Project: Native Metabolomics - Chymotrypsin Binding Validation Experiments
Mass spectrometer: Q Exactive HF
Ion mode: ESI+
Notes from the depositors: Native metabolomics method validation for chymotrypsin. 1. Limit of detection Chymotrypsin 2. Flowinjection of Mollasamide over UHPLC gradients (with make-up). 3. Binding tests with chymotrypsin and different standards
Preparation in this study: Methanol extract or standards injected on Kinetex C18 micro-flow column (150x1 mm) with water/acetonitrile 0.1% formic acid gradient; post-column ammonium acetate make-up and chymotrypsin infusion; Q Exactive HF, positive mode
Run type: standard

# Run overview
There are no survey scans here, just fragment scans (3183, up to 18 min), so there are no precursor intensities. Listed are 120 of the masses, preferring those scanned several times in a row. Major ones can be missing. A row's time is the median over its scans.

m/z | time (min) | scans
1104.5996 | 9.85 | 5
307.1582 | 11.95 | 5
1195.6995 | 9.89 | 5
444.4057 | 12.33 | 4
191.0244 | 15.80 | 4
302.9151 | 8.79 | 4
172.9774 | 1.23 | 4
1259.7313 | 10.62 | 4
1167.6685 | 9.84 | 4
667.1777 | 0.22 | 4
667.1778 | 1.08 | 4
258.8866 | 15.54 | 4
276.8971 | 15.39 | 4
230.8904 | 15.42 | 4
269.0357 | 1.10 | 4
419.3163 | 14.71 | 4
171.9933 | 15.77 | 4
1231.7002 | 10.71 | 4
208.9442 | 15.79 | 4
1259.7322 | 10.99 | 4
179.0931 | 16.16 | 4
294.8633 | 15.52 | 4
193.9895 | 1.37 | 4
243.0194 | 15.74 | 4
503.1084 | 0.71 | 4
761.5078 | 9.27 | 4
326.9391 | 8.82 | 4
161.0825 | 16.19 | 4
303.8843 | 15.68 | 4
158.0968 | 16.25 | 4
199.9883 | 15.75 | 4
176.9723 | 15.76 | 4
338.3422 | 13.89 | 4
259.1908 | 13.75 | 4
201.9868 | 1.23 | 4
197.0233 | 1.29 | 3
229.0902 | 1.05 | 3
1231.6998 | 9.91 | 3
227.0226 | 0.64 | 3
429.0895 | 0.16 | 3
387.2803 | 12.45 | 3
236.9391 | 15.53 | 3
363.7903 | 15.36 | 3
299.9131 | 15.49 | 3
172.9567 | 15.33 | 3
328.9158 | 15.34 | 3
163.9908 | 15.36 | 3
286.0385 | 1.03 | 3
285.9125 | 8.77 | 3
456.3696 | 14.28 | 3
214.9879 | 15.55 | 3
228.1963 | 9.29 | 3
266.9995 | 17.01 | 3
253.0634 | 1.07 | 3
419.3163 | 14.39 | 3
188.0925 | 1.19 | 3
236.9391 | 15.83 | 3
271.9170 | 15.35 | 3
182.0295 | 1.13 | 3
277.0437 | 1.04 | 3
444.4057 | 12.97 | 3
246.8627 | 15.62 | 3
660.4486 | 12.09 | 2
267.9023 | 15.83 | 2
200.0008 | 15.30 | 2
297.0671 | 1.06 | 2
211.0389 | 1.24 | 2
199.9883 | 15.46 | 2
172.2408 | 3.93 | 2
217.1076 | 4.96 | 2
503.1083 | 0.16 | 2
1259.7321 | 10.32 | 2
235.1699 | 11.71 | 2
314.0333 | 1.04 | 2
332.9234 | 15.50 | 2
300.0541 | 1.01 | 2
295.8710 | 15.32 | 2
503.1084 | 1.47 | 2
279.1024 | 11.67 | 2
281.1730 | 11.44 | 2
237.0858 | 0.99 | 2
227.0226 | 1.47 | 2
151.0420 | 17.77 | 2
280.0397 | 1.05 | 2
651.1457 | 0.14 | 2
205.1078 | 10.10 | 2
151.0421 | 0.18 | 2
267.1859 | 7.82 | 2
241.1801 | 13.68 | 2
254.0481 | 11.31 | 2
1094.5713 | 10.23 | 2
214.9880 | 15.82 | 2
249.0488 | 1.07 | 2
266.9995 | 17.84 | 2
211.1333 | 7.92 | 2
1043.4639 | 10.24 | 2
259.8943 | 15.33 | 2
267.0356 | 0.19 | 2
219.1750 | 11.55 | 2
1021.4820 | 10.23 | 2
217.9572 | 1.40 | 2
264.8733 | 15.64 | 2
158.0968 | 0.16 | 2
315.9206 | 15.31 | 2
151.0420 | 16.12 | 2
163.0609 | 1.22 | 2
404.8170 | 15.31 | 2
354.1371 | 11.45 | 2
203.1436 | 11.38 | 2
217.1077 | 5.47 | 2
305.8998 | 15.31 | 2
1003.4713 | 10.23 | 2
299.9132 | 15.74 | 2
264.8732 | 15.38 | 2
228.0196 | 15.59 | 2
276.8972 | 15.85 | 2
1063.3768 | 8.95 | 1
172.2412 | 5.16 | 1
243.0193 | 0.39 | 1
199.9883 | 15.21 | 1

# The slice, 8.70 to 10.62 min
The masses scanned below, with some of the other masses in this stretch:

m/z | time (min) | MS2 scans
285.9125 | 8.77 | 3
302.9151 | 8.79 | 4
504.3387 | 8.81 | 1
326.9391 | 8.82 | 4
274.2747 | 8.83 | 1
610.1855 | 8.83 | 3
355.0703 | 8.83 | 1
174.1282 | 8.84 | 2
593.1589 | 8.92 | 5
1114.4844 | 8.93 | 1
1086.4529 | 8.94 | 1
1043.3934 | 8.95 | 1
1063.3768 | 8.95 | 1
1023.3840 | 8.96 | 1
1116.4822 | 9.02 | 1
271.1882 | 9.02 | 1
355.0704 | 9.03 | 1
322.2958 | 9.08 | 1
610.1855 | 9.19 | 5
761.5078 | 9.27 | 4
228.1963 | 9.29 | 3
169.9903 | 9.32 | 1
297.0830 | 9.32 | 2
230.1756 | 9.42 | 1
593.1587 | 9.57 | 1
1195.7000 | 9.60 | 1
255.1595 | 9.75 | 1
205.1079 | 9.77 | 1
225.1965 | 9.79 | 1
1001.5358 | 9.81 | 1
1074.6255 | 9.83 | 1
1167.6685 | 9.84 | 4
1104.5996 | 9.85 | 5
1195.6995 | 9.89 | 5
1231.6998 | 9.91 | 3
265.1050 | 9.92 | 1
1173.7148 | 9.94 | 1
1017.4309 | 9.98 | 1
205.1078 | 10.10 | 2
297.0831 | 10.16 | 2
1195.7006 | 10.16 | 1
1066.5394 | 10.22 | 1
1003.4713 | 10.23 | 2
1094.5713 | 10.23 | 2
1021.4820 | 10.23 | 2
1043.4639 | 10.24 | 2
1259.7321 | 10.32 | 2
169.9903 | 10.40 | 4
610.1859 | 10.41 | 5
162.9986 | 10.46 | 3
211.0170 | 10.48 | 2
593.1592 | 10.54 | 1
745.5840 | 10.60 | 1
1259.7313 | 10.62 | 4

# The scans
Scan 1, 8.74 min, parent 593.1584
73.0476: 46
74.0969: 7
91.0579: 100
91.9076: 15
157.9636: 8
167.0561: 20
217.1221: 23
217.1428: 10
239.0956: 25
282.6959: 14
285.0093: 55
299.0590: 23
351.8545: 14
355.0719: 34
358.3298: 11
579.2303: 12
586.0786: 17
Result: Likely siloxane background ion.

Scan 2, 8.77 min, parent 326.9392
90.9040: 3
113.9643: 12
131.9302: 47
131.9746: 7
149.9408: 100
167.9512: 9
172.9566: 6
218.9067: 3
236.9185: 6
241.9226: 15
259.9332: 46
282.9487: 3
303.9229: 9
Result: Likely inorganic or metal-containing ion.

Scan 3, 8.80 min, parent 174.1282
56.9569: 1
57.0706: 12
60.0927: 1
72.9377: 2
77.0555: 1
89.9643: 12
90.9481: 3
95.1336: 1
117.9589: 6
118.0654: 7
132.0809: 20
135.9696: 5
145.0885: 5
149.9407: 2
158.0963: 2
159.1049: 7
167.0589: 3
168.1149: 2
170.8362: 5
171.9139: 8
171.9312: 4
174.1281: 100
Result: Assigned product ions: 132.0809 C9H10N+, 57.0706 C4H9+. Likely 2,2,4-Trimethyl-1,2-dihydroquinoline, CC1=CC(C)(C)Nc2ccccc21 (C12H15N, [M+H]+).
Possible structures for C12H15N [M+H]+ (probability):
- 2,2,4-Trimethyl-1,2-dihydroquinoline, CC1=CC(C)(C)Nc2ccccc21, p=0.71
- 3-tert-butyl-1H-indole, CC(C)(C)c1c[nH]c2ccccc12, p=0.06
- 2-tert-butyl-3H-indole, CC(C)(C)C1=Nc2ccccc2C1, p=0.04
- something else, p=0.19

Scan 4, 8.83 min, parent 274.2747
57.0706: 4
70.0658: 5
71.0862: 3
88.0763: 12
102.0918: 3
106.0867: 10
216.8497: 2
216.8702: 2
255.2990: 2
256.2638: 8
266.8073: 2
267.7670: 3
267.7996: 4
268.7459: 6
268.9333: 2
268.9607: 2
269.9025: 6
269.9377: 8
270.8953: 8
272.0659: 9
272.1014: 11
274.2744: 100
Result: Assigned ions: 256.2638 C16H34NO+, 106.0867 C4H12NO2+, 102.0918 C5H12NO+, 88.0763 C4H10NO+, 70.0658 C4H8N+, 57.0706 C4H9+. [M+H]+ of C16H35NO2; a weak lead is Lauryldiethanolamine, CCCCCCCCCCCCN(CCO)CCO or something close to it.

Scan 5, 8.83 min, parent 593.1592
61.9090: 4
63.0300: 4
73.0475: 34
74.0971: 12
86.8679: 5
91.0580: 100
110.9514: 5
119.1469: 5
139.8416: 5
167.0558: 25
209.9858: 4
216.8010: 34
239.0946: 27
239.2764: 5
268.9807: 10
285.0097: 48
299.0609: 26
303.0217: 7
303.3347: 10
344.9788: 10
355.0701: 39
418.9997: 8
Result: Likely siloxane background ion.

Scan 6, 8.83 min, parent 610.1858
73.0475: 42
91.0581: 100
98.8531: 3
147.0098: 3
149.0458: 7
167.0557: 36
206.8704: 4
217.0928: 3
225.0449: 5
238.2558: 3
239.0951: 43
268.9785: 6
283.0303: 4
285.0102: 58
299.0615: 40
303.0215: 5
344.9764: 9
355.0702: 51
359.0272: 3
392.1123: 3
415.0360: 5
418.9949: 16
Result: Likely siloxane background ion.

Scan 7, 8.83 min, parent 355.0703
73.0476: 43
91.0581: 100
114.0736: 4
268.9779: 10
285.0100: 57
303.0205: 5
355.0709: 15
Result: Likely siloxane background ion.

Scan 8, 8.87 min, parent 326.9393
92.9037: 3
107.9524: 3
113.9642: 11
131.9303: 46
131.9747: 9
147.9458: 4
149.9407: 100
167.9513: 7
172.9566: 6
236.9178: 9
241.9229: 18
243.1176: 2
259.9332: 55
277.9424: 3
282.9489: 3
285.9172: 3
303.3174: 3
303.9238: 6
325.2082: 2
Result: Likely inorganic or metal-containing ion.

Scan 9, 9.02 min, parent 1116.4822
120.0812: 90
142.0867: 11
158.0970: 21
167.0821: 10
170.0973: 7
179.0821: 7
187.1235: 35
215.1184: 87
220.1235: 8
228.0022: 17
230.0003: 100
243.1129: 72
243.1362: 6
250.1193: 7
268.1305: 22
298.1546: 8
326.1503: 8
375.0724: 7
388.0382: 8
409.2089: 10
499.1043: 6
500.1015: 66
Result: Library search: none. No confident formula.

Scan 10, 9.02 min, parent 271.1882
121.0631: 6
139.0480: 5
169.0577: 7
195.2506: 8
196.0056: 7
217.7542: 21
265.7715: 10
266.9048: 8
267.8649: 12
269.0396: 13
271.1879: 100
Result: Ion formula probably C13H28NaO4+. This ion alone may not settle the call.

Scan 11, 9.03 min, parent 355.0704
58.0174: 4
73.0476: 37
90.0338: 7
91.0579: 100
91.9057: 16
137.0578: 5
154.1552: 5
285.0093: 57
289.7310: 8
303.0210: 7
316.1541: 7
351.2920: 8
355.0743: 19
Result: Likely siloxane background ion.

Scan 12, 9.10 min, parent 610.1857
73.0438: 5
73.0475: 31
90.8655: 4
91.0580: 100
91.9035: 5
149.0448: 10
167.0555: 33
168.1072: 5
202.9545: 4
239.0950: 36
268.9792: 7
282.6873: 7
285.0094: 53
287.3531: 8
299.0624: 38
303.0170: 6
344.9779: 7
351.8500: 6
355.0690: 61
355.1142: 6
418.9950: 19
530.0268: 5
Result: Likely siloxane background ion.

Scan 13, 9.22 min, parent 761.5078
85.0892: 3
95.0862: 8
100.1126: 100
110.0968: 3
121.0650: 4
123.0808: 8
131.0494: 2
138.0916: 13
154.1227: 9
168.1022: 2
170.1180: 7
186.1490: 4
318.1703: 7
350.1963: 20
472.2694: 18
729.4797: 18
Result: C41H69N4O9+; most likely C41H68N4O9 as [M+H]+. No structure assigned.
Possible structures for C41H68N4O9 [M+H]+ (probability):
- CCC(C)C(C(CC(=O)N1CCCC1C(OC)C(C)C(=O)OC(Cc1ccccc1)C(=O)OC)OC)N(C)C(=O)C(NC(=O)C(C(C)C)N(C)C)C(C)C (in silico), p=0.16
- something else, p=0.84

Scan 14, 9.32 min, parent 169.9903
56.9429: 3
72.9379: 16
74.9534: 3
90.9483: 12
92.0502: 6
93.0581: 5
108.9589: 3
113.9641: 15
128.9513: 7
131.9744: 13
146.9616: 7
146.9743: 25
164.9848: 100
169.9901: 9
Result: Likely inorganic or metal-containing ion.

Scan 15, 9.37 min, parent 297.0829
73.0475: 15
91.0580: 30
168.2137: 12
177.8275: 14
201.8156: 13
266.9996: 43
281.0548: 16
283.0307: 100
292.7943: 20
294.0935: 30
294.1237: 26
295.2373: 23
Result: Probably not a sample metabolite as such: iron adduct ion, FeC10H25O4S+.

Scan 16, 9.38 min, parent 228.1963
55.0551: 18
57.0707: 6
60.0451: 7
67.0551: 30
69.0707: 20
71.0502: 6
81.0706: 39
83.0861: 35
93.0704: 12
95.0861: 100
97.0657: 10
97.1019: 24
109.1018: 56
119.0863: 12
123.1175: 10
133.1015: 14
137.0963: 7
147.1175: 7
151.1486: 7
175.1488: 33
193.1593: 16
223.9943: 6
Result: Assigned product ions: 109.1018 C8H13+, 95.0861 C7H11+, 83.0861 C6H11+, 81.0706 C6H9+. The ion is C13H26NO2+.

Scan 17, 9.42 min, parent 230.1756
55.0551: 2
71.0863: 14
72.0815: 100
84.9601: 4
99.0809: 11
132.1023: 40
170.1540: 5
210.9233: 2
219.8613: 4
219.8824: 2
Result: C12H24NO3+; most likely C12H23NO3 as [M+H]+. No structure assigned. Likely class: Carboxylic acids and derivatives.

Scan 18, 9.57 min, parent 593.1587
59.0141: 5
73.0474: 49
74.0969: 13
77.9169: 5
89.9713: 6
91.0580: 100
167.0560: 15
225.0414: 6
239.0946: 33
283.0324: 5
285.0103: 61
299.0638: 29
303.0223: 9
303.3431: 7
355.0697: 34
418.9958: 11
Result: Likely siloxane background ion.

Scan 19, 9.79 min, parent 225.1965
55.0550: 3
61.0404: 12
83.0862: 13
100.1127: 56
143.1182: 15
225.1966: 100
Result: C13H24N2O, seen as [M+H]+; assigned to Dicyclohexylurea, O=C(NC1CCCCC1)NC1CCCCC1.
Possible structures for C13H24N2O [M+H]+ (probability):
- Dicyclohexylurea, O=C(NC1CCCCC1)NC1CCCCC1, p=1.00
- something else, p=0.00

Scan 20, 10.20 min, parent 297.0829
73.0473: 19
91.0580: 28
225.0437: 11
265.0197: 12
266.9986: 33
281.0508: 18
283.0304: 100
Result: Probably not a sample metabolite as such: iron adduct ion, FeC10H25O4S+.

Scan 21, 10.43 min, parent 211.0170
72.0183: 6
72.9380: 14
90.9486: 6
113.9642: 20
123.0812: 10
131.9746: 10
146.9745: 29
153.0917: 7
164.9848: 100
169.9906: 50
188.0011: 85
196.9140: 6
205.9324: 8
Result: Likely inorganic or metal-containing ion.

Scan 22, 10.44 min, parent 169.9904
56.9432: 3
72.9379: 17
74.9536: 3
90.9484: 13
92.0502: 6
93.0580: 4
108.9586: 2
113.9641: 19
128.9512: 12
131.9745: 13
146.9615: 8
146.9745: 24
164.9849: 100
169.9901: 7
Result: Likely inorganic or metal-containing ion.

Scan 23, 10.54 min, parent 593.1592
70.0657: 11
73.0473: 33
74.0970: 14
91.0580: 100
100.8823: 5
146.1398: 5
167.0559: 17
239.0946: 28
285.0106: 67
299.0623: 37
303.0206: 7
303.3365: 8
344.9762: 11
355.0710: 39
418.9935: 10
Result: Likely siloxane background ion.

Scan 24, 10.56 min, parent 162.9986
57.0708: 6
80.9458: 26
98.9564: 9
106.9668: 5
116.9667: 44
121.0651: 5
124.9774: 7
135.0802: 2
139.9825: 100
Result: Likely inorganic or metal-containing ion.

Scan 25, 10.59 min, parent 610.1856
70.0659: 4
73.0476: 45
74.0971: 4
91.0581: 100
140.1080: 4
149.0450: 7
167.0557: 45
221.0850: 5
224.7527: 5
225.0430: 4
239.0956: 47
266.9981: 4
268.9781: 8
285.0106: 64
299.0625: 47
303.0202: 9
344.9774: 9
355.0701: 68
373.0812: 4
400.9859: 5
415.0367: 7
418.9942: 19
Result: Likely siloxane background ion.

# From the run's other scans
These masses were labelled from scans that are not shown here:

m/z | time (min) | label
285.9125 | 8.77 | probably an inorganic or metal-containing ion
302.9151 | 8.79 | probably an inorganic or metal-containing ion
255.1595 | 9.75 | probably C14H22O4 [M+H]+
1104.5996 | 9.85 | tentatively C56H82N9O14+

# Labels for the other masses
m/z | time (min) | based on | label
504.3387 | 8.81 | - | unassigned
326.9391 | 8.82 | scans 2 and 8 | probably an inorganic or metal-containing ion
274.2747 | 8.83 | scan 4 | tentatively Lauryldiethanolamine or an isomer, C16H35NO2 [M+H]+, usually a lab contaminant
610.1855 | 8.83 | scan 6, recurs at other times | probably a siloxane background ion (perhaps background, or a peak's tail)
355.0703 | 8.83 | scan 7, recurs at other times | probably a siloxane background ion (perhaps background, or a peak's tail)
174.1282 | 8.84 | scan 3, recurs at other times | likely 2,2,4-Trimethyl-1,2-dihydroquinoline, C12H15N [M+H]+, usually a lab contaminant (perhaps background, or a peak's tail)
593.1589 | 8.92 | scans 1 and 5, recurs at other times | probably a siloxane background ion (perhaps background, or a peak's tail)
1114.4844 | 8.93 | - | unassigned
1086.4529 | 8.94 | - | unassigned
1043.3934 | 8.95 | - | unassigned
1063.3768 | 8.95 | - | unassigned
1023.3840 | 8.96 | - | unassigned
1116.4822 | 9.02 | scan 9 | unassigned
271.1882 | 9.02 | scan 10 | tentatively C13H28NaO4+
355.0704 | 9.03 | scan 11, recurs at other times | probably a siloxane background ion (perhaps background, or a peak's tail)
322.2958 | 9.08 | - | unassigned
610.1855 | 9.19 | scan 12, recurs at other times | probably a siloxane background ion (perhaps background, or a peak's tail)
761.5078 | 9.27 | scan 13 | probably C41H68N4O9 [M+H]+
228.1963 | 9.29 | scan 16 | C13H26NO2+
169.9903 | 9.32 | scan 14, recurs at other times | probably an inorganic or metal-containing ion (perhaps background, or a peak's tail)
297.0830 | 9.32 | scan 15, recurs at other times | probably an iron adduct ion (perhaps background, or a peak's tail)
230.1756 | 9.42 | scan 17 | probably C12H23NO3 [M+H]+
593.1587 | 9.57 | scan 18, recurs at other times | probably a siloxane background ion (perhaps background, or a peak's tail)
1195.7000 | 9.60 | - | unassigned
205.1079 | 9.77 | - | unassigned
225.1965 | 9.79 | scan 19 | Dicyclohexylurea, C13H24N2O [M+H]+, usually a lab contaminant
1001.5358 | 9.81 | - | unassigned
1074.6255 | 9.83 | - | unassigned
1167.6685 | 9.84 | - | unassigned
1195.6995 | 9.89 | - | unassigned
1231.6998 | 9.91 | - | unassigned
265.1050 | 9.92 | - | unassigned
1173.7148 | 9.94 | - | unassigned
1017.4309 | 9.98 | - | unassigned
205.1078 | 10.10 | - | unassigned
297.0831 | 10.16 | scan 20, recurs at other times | probably an iron adduct ion (perhaps background, or a peak's tail)
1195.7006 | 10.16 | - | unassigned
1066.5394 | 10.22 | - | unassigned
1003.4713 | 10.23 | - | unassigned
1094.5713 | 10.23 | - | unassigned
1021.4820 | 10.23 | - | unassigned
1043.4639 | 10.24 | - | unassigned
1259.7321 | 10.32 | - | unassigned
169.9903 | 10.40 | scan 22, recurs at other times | probably an inorganic or metal-containing ion (perhaps background, or a peak's tail)
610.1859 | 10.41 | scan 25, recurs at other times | probably a siloxane background ion (perhaps background, or a peak's tail)
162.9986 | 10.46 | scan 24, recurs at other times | probably an inorganic or metal-containing ion (perhaps background, or a peak's tail)
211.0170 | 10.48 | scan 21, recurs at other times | probably an inorganic or metal-containing ion (perhaps background, or a peak's tail)
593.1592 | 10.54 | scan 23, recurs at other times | probably a siloxane background ion (perhaps background, or a peak's tail)
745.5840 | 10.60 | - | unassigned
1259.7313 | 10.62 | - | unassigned